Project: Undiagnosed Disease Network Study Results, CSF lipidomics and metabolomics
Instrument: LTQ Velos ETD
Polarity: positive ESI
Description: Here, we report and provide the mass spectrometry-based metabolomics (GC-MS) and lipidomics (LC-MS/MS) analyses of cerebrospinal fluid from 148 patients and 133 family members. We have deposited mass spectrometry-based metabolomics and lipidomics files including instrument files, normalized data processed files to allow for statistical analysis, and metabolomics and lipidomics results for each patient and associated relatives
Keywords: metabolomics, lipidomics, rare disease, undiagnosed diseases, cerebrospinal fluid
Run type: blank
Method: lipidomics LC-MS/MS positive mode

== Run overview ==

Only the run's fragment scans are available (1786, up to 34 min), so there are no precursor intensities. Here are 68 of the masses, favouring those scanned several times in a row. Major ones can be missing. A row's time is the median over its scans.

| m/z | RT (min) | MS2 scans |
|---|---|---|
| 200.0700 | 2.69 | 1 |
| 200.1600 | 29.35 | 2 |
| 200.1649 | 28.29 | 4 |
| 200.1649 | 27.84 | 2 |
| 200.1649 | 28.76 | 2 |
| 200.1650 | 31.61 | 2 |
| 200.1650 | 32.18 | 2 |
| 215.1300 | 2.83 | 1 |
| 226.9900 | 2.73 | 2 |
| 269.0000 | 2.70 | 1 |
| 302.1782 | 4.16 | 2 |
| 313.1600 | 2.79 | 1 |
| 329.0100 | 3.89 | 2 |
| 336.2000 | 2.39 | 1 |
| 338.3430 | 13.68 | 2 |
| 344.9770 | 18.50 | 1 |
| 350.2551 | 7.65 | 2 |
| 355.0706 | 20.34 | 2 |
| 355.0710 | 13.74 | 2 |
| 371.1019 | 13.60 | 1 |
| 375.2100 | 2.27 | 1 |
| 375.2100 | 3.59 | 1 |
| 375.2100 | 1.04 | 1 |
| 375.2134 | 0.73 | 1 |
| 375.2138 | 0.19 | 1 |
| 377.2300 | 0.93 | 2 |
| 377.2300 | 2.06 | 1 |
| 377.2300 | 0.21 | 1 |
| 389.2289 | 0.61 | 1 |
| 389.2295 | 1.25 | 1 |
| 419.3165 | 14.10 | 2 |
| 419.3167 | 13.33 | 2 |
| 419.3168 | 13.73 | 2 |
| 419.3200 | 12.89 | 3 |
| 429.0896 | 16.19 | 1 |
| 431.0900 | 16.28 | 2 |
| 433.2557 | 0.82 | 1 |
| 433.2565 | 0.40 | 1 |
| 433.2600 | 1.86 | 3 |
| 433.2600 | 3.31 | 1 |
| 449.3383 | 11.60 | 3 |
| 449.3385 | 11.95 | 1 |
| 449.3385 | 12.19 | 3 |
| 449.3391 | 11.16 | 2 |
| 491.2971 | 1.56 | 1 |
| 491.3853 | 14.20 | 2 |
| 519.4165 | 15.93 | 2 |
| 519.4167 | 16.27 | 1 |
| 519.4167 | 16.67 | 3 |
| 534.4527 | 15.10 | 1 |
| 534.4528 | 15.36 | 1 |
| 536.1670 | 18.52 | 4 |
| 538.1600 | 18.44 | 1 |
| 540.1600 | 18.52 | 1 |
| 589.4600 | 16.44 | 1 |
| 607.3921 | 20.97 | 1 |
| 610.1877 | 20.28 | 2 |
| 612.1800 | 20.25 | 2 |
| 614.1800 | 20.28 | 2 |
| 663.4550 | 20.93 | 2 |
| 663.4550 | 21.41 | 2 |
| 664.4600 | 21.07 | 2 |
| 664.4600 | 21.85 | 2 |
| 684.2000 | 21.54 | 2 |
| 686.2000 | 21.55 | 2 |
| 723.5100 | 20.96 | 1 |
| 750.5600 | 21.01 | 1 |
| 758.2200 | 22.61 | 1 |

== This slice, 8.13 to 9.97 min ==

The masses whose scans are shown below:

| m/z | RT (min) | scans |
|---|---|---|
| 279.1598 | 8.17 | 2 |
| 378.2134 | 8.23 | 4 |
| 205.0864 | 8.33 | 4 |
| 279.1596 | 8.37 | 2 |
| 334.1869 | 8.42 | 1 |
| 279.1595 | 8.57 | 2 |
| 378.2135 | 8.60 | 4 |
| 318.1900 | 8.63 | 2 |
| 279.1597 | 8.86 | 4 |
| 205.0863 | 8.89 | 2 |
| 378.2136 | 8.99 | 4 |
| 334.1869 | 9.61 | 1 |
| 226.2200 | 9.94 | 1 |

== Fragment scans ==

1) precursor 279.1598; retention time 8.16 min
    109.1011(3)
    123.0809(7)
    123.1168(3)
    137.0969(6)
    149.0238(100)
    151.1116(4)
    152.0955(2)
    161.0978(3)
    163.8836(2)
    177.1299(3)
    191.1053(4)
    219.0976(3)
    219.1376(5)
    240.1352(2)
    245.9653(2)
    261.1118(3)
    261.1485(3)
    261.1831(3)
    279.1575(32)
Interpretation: Likely formula C16H22O4 ([M+H]+, ion C16H23O4+).
Fragment ions: 123.0809 C8H11O+ | 137.0969 C9H13O+ | 149.0238 C8H5O3+ | 191.1053 C12H15O2+ loss of C4H8O2 | 219.1376 C14H19O2+ loss of C2H4O2 | 279.1575 C16H23O4+ precursor

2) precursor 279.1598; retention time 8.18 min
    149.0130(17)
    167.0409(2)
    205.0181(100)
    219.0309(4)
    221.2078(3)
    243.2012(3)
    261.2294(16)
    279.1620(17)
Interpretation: The ion is C16H23O4+. This scan alone may not settle the call. Much of the strong signal is not assigned to this ion.

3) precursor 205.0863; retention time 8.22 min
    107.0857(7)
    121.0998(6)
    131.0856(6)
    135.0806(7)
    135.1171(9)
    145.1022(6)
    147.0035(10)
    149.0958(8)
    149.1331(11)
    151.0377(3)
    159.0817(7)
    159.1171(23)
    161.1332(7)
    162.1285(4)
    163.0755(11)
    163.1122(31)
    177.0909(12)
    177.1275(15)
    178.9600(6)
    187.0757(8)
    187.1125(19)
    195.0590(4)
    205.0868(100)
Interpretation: Tentative composition C12H13O3+. This scan alone may not settle the call.

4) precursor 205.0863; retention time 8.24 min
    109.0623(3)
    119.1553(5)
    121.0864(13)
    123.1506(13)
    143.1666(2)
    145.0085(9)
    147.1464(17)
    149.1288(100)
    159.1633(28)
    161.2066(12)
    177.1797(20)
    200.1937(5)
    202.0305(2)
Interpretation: Tentative composition C12H13O3+. This scan alone may not settle the call. Much of the strong signal is not assigned to this ion.

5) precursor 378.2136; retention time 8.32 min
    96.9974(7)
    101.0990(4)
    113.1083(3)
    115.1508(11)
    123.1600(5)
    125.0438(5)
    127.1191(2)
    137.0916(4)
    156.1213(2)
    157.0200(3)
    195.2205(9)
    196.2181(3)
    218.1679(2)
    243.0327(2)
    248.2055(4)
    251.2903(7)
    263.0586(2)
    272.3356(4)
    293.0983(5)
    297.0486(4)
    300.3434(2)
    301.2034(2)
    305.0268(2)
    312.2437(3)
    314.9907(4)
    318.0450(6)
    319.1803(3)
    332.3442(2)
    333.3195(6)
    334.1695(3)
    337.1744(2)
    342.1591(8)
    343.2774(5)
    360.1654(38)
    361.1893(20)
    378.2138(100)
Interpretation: Mass differences fit NH3 to 361.1893. Small ions: 113.1083 C6H13N2+.

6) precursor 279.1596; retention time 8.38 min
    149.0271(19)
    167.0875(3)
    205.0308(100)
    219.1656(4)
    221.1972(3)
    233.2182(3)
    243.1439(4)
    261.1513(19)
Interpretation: Tentative composition C16H23O4+. Much of the strong signal is not assigned to this ion.

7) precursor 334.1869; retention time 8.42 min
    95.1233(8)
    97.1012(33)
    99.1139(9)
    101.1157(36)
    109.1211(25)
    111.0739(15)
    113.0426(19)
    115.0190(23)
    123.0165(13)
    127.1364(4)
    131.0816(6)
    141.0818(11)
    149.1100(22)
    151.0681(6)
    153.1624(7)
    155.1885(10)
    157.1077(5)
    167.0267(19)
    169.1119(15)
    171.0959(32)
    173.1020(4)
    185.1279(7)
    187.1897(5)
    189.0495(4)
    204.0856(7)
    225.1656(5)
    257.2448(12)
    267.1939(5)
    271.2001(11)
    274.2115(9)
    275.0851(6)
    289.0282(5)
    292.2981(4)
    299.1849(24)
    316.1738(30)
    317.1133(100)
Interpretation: Small ions: 153.1624 C11H21+, 97.1012 C7H13+.

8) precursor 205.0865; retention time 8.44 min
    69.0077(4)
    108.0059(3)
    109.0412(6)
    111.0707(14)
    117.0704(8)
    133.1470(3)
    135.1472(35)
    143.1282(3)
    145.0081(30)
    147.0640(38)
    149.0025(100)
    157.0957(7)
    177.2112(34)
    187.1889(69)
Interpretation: Tentative composition C12H13O3+. This scan alone may not settle the call. Much of the strong signal is not assigned to this ion.

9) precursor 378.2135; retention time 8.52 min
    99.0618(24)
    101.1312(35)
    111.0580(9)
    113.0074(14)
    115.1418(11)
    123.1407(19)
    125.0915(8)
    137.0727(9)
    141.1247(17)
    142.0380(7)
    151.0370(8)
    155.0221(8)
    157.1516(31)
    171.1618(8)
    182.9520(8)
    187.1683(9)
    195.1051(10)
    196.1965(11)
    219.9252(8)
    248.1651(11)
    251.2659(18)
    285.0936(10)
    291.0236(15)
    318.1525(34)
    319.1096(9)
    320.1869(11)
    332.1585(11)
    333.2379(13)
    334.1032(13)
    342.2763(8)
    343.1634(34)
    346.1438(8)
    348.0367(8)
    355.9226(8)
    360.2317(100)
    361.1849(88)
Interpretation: Mass differences fit NH3 to 361.1849. Small ions: 101.1312 C7H17+.

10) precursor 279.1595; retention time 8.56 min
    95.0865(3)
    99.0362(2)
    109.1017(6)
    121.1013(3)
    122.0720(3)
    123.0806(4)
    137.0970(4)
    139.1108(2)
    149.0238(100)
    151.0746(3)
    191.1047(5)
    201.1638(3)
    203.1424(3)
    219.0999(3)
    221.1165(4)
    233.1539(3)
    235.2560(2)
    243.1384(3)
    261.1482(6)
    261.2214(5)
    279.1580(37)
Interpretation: Likely formula C16H22O4 ([M+H]+, ion C16H23O4+).
Fragment ions: 109.1017 C8H13+ | 137.0970 C9H13O+ | 149.0238 C8H5O3+ | 221.1165 C13H17O3+ loss of C3H6O | 261.1482 C16H21O3+ loss of H2O | 279.1580 C16H23O4+ precursor

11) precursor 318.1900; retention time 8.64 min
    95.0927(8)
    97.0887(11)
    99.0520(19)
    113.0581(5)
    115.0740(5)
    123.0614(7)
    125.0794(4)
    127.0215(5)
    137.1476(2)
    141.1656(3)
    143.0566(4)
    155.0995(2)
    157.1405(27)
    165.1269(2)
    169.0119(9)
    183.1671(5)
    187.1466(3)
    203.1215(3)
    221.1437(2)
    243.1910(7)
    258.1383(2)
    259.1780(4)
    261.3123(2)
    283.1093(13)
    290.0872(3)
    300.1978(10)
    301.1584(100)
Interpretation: The ion is C15H28NO6+. This scan alone may not settle the call. Much of the strong signal is not assigned to this ion.

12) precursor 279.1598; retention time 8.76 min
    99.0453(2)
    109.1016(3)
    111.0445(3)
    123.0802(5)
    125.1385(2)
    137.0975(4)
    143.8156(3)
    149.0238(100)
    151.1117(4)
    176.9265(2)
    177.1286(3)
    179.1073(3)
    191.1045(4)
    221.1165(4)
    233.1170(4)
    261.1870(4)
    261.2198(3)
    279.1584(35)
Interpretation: Likely formula C16H22O4 ([M+H]+, ion C16H23O4+).
Fragment ions: 123.0802 C8H11O+ | 149.0238 C8H5O3+ | 233.1170 C14H17O3+ loss of C2H6O | 279.1584 C16H23O4+ precursor

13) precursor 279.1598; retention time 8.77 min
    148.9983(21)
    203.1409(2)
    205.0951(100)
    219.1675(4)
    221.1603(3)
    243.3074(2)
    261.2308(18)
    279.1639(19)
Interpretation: The ion is C16H23O4+. This scan alone may not settle the call. Much of the strong signal is not assigned to this ion.

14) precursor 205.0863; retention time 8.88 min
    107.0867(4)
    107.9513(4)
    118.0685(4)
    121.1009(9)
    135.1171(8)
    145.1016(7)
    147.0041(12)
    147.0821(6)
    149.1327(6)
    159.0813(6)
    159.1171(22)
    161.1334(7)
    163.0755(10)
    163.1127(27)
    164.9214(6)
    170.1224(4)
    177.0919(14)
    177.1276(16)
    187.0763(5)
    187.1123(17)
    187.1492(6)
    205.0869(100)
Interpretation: Tentative composition C12H13O3+. This scan alone may not settle the call.

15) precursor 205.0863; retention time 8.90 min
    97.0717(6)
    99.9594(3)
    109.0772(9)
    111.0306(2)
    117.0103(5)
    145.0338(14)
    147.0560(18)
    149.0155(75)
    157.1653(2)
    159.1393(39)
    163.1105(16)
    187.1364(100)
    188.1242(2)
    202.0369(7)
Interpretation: Tentative composition C12H13O3+. This scan alone may not settle the call. Much of the strong signal is not assigned to this ion.

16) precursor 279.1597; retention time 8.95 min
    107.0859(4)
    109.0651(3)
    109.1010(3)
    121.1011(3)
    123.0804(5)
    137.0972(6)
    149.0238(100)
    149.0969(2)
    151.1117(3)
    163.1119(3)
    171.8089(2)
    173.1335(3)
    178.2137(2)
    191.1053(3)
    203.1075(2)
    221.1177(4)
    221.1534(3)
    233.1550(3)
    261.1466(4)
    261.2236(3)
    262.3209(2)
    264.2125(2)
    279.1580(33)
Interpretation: [M+H]+ of C16H22O4; a weak lead is Dibutyl phthalate, CCCCOC(=O)c1ccccc1C(=O)OCCCC or something close to it.
Fragment ions: 107.0859 C8H11+ | 123.0804 C8H11O+ | 137.0972 C9H13O+ | 149.0238 C8H5O3+ | 261.1466 C16H21O3+ loss of H2O | 279.1580 C16H23O4+ precursor

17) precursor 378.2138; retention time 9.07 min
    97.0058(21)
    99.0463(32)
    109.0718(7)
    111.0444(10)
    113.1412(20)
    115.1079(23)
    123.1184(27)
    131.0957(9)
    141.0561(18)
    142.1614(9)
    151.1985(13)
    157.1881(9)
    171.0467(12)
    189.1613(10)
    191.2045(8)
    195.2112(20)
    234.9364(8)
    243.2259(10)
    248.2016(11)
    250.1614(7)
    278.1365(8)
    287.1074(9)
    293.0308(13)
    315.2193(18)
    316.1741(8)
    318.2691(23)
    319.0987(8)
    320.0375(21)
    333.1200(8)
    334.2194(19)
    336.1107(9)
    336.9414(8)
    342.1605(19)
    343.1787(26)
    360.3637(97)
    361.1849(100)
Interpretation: Mass differences fit H2O + NH3 to 343.1787. Small ions: 123.1184 C9H15+.

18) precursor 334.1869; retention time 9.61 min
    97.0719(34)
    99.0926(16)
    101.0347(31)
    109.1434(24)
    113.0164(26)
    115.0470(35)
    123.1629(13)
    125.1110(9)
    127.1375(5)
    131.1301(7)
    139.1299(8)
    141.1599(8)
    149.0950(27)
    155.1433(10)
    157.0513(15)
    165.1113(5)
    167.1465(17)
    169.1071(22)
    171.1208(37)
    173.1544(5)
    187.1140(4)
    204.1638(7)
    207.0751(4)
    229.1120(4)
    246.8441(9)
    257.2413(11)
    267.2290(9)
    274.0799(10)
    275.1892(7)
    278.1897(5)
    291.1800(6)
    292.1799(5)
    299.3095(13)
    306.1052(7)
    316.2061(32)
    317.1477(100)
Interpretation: Small ions: 131.1301 C5H15N4+, 99.0926 C5H11N2+.

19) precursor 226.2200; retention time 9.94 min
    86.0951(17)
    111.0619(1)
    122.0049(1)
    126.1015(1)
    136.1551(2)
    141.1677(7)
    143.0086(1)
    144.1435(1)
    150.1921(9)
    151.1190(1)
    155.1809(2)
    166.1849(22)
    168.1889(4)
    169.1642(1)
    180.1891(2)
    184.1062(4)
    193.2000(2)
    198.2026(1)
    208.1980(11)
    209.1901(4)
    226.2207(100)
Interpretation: Small ions: 155.1809 C11H23+.

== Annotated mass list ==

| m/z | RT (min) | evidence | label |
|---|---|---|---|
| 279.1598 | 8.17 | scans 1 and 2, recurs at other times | probably C16H22O4 [M+H]+ (perhaps background, or a peak's tail) |
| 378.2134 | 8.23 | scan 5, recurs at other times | not assigned (perhaps background, or a peak's tail) |
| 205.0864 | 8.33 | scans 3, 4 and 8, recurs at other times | tentatively C12H13O3+ (perhaps background, or a peak's tail) |
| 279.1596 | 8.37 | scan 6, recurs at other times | tentatively C16H23O4+ (the spectrum may be mixed) (perhaps background, or a peak's tail) |
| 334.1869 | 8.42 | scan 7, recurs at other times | not assigned (perhaps background, or a peak's tail) |
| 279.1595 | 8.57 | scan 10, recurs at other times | probably C16H22O4 [M+H]+ (perhaps background, or a peak's tail) |
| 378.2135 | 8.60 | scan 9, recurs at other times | not assigned (perhaps background, or a peak's tail) |
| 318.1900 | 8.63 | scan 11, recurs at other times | probably C15H28NO6+ (the spectrum may be mixed) (perhaps background, or a peak's tail) |
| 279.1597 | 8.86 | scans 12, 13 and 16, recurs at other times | tentatively Dibutyl phthalate or an isomer, C16H22O4 [M+H]+, usually a lab contaminant (perhaps background, or a peak's tail) |
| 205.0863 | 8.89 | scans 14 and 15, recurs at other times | tentatively C12H13O3+ (perhaps background, or a peak's tail) |
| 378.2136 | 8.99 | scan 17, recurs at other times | not assigned (perhaps background, or a peak's tail) |
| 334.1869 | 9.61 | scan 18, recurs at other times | not assigned (perhaps background, or a peak's tail) |
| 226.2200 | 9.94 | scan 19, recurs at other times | not assigned (perhaps background, or a peak's tail) |